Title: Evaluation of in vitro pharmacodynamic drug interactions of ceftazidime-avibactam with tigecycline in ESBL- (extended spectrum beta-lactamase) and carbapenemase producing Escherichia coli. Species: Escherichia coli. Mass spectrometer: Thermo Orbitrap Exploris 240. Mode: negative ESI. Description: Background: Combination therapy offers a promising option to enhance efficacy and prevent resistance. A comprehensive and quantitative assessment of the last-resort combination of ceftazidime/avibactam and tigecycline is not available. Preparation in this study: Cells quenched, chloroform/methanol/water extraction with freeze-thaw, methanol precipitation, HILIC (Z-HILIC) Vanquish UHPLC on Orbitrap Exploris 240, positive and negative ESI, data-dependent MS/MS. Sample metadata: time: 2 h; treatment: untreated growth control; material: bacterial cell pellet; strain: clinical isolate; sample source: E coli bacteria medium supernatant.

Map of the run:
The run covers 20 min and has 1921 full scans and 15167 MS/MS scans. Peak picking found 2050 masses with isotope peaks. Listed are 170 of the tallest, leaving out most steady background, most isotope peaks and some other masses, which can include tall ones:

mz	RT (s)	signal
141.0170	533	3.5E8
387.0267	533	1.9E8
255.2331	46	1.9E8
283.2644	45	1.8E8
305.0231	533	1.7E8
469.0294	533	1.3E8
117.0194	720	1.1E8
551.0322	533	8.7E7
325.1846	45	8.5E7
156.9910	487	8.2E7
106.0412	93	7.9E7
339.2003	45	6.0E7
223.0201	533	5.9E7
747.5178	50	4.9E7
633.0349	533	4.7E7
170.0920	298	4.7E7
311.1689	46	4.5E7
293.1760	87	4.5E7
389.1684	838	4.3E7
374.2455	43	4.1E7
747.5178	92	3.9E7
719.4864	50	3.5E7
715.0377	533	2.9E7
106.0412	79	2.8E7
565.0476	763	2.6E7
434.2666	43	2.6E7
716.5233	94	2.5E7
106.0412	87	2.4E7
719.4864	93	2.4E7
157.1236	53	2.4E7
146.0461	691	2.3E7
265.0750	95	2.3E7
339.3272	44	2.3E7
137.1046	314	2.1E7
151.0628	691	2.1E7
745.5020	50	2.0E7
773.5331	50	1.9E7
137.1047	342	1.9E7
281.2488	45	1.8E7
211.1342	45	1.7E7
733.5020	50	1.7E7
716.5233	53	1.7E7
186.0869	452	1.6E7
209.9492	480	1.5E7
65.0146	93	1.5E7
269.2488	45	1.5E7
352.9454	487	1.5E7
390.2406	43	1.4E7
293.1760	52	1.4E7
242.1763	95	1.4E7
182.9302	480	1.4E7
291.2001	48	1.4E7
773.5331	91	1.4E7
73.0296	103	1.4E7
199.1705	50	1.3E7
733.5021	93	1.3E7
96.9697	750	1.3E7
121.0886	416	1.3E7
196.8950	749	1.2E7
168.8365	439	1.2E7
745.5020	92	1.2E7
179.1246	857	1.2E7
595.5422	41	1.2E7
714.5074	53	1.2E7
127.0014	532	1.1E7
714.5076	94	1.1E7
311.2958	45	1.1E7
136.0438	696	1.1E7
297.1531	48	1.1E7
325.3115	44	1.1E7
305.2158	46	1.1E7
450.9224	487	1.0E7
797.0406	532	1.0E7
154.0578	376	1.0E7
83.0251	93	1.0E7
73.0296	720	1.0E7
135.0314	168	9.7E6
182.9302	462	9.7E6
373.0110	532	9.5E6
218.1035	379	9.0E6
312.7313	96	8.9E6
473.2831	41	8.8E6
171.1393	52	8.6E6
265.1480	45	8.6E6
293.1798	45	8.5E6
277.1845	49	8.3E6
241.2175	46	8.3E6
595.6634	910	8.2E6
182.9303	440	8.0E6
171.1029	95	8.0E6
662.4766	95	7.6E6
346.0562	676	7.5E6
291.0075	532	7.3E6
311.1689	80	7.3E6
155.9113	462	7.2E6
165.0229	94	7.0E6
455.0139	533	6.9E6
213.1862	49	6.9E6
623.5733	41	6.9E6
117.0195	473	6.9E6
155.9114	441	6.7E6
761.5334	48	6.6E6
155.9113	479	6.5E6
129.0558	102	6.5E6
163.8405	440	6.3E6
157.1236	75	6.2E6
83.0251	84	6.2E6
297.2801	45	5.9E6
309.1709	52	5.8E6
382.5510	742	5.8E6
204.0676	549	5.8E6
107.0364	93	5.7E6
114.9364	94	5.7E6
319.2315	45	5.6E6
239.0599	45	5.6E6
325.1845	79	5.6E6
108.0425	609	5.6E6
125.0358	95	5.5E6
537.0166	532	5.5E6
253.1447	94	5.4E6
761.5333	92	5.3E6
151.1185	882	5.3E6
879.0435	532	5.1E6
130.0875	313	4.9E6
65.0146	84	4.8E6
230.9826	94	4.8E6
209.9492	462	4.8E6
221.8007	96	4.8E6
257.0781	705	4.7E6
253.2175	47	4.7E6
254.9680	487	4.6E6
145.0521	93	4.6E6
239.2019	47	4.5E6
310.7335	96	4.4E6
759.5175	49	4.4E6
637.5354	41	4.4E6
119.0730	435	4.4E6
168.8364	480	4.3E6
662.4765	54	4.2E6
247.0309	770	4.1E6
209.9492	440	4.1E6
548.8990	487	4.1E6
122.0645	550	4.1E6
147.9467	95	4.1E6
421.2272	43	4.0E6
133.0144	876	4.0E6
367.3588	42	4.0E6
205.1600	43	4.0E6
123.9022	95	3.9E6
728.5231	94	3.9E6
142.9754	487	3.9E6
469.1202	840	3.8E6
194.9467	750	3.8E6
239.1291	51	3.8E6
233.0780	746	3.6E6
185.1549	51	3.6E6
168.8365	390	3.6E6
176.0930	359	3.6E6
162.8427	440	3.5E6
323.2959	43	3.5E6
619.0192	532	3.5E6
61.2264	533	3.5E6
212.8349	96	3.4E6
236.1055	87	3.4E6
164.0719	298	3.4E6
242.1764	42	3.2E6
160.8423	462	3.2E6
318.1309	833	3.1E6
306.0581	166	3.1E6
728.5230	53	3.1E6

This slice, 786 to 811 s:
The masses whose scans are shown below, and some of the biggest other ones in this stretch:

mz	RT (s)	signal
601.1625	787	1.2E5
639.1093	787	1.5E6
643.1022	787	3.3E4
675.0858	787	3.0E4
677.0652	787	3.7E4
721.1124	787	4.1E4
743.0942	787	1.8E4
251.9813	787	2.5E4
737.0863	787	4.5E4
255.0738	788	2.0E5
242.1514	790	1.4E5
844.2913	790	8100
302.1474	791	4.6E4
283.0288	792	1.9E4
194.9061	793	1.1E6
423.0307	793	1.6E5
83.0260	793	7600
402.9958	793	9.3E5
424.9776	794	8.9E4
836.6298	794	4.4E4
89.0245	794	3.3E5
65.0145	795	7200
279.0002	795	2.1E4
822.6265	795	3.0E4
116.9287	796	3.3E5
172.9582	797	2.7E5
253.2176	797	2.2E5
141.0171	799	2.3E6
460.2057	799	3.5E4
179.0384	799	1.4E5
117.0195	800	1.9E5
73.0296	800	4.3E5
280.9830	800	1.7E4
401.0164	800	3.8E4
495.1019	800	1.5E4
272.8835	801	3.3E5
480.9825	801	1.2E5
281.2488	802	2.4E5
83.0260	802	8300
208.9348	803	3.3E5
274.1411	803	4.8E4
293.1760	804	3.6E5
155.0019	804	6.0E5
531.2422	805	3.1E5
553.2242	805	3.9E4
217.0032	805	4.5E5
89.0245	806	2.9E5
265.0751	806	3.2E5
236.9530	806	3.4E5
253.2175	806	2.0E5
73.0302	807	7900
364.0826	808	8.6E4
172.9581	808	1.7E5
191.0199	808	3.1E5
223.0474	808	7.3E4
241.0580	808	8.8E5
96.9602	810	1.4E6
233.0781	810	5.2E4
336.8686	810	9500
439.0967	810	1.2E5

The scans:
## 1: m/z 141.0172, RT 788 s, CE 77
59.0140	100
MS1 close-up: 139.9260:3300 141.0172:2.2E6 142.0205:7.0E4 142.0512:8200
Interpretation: Tentative composition C4H6NaO4-. This ion alone may not settle the call. (p = 0.67).
Peaks: 59.0140 C2H3O2-

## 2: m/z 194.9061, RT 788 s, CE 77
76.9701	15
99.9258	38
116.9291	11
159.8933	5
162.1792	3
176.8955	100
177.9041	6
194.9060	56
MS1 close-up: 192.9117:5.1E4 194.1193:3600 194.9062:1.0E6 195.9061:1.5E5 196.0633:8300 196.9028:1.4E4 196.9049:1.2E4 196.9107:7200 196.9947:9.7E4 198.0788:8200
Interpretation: Likely inorganic or metal-containing ion. (p = 0.80)

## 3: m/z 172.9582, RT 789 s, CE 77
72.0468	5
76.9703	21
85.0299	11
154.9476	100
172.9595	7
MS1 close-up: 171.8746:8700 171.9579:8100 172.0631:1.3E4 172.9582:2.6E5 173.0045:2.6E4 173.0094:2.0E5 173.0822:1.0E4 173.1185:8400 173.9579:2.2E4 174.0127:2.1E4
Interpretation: Likely inorganic or metal-containing ion. (p = 0.80)

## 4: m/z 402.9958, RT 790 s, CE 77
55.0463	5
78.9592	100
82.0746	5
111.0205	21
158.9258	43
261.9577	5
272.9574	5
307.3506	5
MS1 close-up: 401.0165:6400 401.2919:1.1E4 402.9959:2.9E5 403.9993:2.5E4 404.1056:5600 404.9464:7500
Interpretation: [M-H]- of C9H14N2O12P2, probably Uridine 5'-diphosphate, O=c1ccn(C2OC(COP(=O)(O)OP(=O)(O)O)C(O)C2O)c(=O)[nH]1. (p = 0.73). Likely class: Pyrimidine nucleotides.
Structure candidates for C9H14N2O12P2 [M-H]-, most likely first: Uridine 5'-diphosphate, O=c1ccn(C2OC(COP(=O)(O)OP(=O)(O)O)C(O)C2O)c(=O)[nH]1, p=0.73 | none of these, p=0.27
Peaks: 272.9574 C5H7O9P2- | 111.0205 C4H3N2O2- from *n1ccc(=O)[nH]c1=O | 78.9592 O3P- metaphosphate

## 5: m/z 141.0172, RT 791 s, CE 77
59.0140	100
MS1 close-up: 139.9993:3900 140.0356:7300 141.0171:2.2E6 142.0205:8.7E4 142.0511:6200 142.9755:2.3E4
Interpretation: Tentative composition C4H6NaO4-. This ion alone may not settle the call. (p = 0.65).
Peaks: 59.0140 C2H3O2-

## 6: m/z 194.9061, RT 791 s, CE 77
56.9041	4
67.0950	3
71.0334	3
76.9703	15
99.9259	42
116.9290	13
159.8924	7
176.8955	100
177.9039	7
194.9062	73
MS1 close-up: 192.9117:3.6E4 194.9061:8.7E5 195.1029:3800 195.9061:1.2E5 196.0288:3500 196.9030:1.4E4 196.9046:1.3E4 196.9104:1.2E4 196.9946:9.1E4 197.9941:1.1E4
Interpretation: Likely inorganic or metal-containing ion. (p = 0.80)

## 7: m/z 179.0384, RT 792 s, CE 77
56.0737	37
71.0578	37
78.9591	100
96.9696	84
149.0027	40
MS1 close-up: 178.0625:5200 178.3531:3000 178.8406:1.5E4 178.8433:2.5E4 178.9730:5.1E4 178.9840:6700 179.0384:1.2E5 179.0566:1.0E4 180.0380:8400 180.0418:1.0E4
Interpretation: Tentative composition C6H11O4S-. A better scan would help confirm this. Much of the strong signal is not assigned to this ion.

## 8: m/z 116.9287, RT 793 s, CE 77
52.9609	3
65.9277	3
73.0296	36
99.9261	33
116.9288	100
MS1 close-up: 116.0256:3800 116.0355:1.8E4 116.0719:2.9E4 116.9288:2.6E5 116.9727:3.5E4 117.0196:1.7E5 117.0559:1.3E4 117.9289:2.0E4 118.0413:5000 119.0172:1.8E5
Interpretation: Likely inorganic or metal-containing ion. (p = 0.65)

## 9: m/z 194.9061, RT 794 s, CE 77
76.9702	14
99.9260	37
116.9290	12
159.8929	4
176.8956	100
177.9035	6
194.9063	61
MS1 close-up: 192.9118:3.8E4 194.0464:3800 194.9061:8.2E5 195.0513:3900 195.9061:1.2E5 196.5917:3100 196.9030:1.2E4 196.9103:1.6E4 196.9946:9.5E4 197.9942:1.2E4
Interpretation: Likely inorganic or metal-containing ion. (p = 0.80)

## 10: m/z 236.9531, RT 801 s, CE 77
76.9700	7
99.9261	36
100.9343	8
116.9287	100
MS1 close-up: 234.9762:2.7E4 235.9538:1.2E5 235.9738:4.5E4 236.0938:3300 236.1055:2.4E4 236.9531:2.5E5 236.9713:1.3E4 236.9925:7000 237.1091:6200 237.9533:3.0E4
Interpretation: Likely inorganic or metal-containing ion. A better scan would help confirm this. (p = 0.78)

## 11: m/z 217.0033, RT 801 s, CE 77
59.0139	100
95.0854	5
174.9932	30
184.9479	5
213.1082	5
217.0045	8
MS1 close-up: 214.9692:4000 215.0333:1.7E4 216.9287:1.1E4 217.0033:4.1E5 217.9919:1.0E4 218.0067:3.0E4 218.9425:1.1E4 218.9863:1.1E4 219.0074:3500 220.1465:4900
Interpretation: Losses from the precursor: C2H2O to 174.9932. Candidate ion formulas, none certain: C4H11O6P2-, score 0.37; C5H5N4O4S-, score 0.09.

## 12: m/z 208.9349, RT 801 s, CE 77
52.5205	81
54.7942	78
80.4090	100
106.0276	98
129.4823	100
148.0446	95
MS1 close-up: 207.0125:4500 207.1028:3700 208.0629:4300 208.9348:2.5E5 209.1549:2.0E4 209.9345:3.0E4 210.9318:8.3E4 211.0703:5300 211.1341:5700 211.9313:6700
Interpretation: Tentative composition C2H6ClO5S2-. This ion alone may not settle the call. Much of the strong signal is not assigned to this ion.

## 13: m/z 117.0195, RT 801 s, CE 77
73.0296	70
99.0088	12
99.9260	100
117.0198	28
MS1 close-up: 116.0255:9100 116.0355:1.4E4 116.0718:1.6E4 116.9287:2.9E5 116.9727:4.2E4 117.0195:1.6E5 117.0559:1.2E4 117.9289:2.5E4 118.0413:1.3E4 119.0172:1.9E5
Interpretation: Ion formula C4H5O4-; adduct and structure open. The spectrum may be mixed.

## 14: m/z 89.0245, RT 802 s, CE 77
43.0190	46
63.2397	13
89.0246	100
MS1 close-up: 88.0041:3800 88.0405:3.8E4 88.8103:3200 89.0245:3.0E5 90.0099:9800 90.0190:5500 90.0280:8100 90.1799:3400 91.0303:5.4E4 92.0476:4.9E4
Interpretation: Ion formula C3H5O3-; adduct and structure open. A better scan would help confirm this. (p = 0.98).
Peaks: 89.0246 C3H5O3- precursor | 43.0190 C2H3O-

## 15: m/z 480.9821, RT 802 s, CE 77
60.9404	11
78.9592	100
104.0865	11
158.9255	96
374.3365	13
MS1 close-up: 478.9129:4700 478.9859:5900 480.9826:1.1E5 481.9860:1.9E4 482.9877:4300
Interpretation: Likely TTP, Cc1cn(C2CC(O)C(COP(=O)(O)OP(=O)(O)OP(=O)(O)O)O2)c(=O)[nH]c1=O or a close isomer (C10H17N2O14P3, [M-H]-). Much of the strong signal is not assigned to this ion.

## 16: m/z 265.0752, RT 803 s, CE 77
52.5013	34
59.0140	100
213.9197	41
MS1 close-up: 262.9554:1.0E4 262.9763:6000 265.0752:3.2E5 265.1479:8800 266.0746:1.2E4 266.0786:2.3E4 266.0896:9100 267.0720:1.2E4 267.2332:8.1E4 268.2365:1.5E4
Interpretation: Ion formula C10H17O6S-; adduct and structure open. A better scan would help confirm this. (p = 0.91).
Peaks: 59.0140 C2H3O2-

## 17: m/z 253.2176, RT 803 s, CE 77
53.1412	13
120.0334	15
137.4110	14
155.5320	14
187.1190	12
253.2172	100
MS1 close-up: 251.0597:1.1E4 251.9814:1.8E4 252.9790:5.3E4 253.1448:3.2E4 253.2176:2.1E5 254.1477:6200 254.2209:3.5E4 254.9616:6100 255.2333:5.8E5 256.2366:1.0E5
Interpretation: Ion formula C16H29O2-; adduct and structure open. A better scan would help confirm this.

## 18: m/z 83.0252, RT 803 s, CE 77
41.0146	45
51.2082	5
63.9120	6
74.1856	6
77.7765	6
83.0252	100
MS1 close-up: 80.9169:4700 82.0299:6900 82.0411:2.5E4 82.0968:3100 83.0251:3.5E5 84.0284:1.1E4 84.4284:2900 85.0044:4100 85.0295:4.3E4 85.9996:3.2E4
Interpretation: Ion C3H3N2O-, likely [M-H]- of C3H4N2O; structure open. A better scan would help confirm this. (p = 0.74).
Structure candidates for C3H4N2O [M-H]-, most likely first: 1,3-Dihydroimidazol-2-one, O=c1[nH]cc[nH]1, p=0.26 | Cyanoacetamide, N#CCC(N)=O, p=0.05 | none of these, p=0.69

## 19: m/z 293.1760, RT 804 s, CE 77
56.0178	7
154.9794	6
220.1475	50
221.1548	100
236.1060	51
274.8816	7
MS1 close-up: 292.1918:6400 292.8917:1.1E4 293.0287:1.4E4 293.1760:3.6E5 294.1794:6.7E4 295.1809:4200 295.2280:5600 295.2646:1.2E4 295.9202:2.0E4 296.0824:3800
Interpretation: Candidate ion formulas, none certain: C17H25O4-, score 0.90.

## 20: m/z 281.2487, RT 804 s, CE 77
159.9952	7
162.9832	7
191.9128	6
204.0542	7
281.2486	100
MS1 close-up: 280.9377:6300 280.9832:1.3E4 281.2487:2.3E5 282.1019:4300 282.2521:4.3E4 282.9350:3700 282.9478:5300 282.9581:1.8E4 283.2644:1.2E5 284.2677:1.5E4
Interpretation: Ion formula C18H33O2-; adduct and structure open.

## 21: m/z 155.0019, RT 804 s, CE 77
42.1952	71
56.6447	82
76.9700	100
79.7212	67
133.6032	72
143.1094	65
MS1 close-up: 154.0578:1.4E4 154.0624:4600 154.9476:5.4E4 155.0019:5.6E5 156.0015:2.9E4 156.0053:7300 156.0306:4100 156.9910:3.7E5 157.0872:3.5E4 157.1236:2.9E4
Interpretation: Ion formula C3H7O5S-; adduct and structure open. A better scan would help confirm this.

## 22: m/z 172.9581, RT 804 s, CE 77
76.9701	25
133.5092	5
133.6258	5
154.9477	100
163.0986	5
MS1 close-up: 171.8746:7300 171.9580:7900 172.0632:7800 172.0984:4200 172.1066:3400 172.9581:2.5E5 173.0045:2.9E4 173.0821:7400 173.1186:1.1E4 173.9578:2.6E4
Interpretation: Tentative composition C2H5O5S2-. A better scan would help confirm this. (p = 0.87).
Peaks: 154.9477 C2H3O4S2- | 76.9701 CHO2S-

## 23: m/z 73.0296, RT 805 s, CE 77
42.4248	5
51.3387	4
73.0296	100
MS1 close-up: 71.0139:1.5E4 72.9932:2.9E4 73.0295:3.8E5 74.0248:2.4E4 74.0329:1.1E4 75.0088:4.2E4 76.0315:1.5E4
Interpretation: Ion formula C3H5O2-; adduct and structure open. A better scan would help confirm this.

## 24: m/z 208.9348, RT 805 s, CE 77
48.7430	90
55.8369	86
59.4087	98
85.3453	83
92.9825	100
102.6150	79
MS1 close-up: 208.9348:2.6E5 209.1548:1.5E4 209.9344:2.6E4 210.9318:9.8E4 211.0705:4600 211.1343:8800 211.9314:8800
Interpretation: Tentative composition C2H6ClO5S2-. This ion alone may not settle the call. Much of the strong signal is not assigned to this ion.

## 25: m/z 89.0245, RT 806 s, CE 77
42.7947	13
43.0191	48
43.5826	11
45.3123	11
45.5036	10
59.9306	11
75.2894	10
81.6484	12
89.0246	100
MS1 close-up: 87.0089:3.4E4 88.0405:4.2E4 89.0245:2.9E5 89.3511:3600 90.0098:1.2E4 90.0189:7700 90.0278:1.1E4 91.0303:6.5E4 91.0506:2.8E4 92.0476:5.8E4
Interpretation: Ion formula C3H5O3-; adduct and structure open. A better scan would help confirm this.

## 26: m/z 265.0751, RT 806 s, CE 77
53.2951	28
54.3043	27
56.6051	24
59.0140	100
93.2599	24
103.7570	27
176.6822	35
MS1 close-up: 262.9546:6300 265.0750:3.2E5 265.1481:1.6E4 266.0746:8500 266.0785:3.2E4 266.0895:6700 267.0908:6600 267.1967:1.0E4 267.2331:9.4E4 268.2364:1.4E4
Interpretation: Ion formula C10H17O6S-; adduct and structure open. A better scan would help confirm this. Much of the strong signal is not assigned to this ion.

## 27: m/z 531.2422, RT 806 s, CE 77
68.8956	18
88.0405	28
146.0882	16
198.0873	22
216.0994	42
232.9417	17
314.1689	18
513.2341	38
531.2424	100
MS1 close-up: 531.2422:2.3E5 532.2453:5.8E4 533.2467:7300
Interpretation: Tentative composition C21H35N6O10-. (p = 0.63).
Structure candidates for C21H36N6O10 [M-H]-, most likely first: CC(N)C(=O)NC(CCC(=O)NC(CCCC(N)C(=O)O)C(=O)NC(C)C(=O)NC(C)C(=O)O)C(=O)O, p=0.34 | CC(N)C(=O)NC(CCC(=O)O)C(=O)NC(CCCC(N)C(=O)O)C(=O)NC(C)C(=O)NC(C)C(=O)O, p=0.05 | CC(NC(=O)C(CCC(=O)O)NC(=O)C(NC(=O)C(N)CO)C(C)C)C(=O)NC(CCC(N)=O)C(=O)O, p=0.05 | none of these, p=0.56
Peaks: 531.2424 C21H35N6O10- precursor | 314.1689 C9H24N5O7- | 216.0994 C8H14N3O4- | 198.0873 C6H10N6O2-• | 88.0405 C3H6NO2-

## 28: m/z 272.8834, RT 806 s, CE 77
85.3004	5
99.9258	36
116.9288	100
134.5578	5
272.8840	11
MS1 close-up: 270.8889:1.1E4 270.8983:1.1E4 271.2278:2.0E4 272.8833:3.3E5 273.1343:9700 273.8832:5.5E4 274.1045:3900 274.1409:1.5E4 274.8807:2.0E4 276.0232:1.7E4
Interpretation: Likely inorganic or metal-containing ion. A better scan would help confirm this. (p = 0.78)

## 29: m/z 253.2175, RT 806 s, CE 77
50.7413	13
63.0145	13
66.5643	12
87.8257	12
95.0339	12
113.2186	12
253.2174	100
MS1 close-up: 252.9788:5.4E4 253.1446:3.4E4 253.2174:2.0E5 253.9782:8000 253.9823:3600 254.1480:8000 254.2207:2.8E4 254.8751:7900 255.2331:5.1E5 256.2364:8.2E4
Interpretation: Ion formula C16H29O2-; adduct and structure open. A better scan would help confirm this.

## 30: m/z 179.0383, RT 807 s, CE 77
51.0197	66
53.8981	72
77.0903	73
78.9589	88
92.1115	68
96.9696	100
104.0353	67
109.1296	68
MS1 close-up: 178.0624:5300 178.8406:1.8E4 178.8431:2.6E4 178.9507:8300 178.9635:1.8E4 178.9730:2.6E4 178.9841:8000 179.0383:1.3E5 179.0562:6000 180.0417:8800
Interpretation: Tentative composition C6H11O4S-. A better scan would help confirm this. Much of the strong signal is not assigned to this ion.

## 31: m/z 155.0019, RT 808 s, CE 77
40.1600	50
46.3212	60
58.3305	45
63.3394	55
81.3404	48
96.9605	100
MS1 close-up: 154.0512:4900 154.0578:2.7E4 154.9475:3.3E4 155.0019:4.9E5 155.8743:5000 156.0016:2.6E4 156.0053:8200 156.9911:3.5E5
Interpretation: Ion formula C3H7O5S-; adduct and structure open. A better scan would help confirm this. Much of the strong signal is not assigned to this ion.

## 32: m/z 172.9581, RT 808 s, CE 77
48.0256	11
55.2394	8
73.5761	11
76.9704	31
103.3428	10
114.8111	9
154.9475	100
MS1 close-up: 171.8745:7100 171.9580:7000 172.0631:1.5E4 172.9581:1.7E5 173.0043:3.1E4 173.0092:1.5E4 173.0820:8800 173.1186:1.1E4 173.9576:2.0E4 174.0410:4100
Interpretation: Tentative composition C2H5O5S2-. A better scan would help confirm this. (p = 0.87).
Peaks: 154.9475 C2H3O4S2- | 76.9704 CHO2S-

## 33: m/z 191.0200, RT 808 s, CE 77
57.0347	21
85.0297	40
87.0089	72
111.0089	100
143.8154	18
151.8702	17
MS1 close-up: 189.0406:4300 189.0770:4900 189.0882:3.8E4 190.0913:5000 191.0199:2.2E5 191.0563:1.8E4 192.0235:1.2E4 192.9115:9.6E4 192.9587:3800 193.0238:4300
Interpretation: Likely Citric acid, O=C(O)CC(O)(CC(=O)O)C(=O)O or a close isomer (C6H8O7, [M-H]-). (p = 0.78). Likely class: Carboxylic acids and derivatives.
Structure candidates for C6H8O7 [M-H]-, most likely first: Citric acid, O=C(O)CC(O)(CC(=O)O)C(=O)O, p=0.46 | none of these, p=0.54
Peaks: 111.0089 C5H3O3- | 87.0089 C3H3O3- | 85.0297 C4H5O2- | 57.0347 C3H5O-

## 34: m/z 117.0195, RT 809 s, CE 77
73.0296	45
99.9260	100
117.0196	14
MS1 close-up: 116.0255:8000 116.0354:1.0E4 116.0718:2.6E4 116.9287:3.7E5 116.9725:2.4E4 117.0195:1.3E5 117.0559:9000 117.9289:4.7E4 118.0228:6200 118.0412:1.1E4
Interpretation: Ion formula C4H5O4-; adduct and structure open. The spectrum may be mixed.

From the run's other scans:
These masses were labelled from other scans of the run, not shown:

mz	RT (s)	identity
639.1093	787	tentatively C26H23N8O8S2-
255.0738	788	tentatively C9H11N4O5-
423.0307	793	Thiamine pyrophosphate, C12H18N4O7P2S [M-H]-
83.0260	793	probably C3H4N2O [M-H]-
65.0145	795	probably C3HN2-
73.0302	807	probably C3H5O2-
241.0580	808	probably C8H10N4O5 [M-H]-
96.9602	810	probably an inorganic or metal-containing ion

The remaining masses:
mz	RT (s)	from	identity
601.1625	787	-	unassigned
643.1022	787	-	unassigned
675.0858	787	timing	probably [M+Cl]- of the molecule that gives 639.1093 (tentatively C26H24N8O8S2)
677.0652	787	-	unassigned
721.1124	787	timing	probably [M-H+CH3COONa]- of the molecule that gives 639.1093 (tentatively C26H24N8O8S2)
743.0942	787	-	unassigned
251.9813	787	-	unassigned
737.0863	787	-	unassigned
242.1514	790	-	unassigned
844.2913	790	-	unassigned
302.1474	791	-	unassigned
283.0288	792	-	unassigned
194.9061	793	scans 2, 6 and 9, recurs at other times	probably an inorganic or metal-containing ion (perhaps background, or a peak's tail)
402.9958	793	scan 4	likely Uridine 5'-diphosphate, C9H14N2O12P2 [M-H]-
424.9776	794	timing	probably [M+Na-2H]- of the molecule that gives 402.9958 (likely Uridine 5'-diphosphate)
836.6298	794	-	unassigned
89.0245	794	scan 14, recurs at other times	probably C3H5O3- (perhaps background, or a peak's tail)
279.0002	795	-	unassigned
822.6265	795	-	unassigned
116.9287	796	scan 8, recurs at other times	probably an inorganic or metal-containing ion (perhaps background, or a peak's tail)
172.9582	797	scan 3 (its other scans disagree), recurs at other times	probably an inorganic or metal-containing ion (perhaps background, or a peak's tail)
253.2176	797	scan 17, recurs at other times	probably C16H29O2- (perhaps background, or a peak's tail)
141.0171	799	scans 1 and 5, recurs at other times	tentatively C4H6NaO4- (perhaps background, or a peak's tail)
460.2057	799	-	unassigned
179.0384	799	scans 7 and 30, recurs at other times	tentatively C6H11O4S- (the spectrum may be mixed) (perhaps background, or a peak's tail)
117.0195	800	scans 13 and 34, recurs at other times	probably C4H5O4- (the spectrum may be mixed) (perhaps background, or a peak's tail)
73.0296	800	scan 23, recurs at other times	probably C3H5O2- (perhaps background, or a peak's tail)
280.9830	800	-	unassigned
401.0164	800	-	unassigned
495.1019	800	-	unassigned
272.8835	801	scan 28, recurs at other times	probably an inorganic or metal-containing ion (perhaps background, or a peak's tail)
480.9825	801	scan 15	likely TTP or an isomer, C10H17N2O14P3 [M-H]- (the spectrum may be mixed)
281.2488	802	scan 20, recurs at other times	probably C18H33O2- (perhaps background, or a peak's tail)
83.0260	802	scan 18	probably C3H4N2O [M-H]-
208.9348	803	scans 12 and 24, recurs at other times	tentatively C2H6ClO5S2- (the spectrum may be mixed) (perhaps background, or a peak's tail)
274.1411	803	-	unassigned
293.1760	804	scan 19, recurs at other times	unassigned (perhaps background, or a peak's tail)
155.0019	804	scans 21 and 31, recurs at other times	probably C3H7O5S- (perhaps background, or a peak's tail)
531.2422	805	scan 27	tentatively C21H35N6O10-
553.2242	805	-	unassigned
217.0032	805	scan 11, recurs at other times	unassigned (perhaps background, or a peak's tail)
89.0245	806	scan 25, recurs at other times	probably C3H5O3- (perhaps background, or a peak's tail)
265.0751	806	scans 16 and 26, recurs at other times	probably C10H17O6S- (perhaps background, or a peak's tail)
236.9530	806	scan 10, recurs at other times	probably an inorganic or metal-containing ion (perhaps background, or a peak's tail)
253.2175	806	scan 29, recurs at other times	probably C16H29O2- (perhaps background, or a peak's tail)
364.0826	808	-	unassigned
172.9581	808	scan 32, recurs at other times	tentatively C2H5O5S2- (perhaps background, or a peak's tail)
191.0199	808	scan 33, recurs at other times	likely Citric acid or an isomer, C6H8O7 [M-H]- (perhaps background, or a peak's tail)
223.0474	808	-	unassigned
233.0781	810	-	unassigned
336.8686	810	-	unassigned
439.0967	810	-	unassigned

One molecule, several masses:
- At 787 s, 3 masses probably come from one molecule, C26H24N8O8S2: 639.1093 [M-H]-, 675.0858 [M+Cl]- and 721.1124 [M-H+CH3COONa]-.
- At 793 s, 2 masses probably come from one molecule, likely Uridine 5'-diphosphate (C9H14N2O12P2): 402.9958 [M-H]- and 424.9776 [M+Na-2H]-.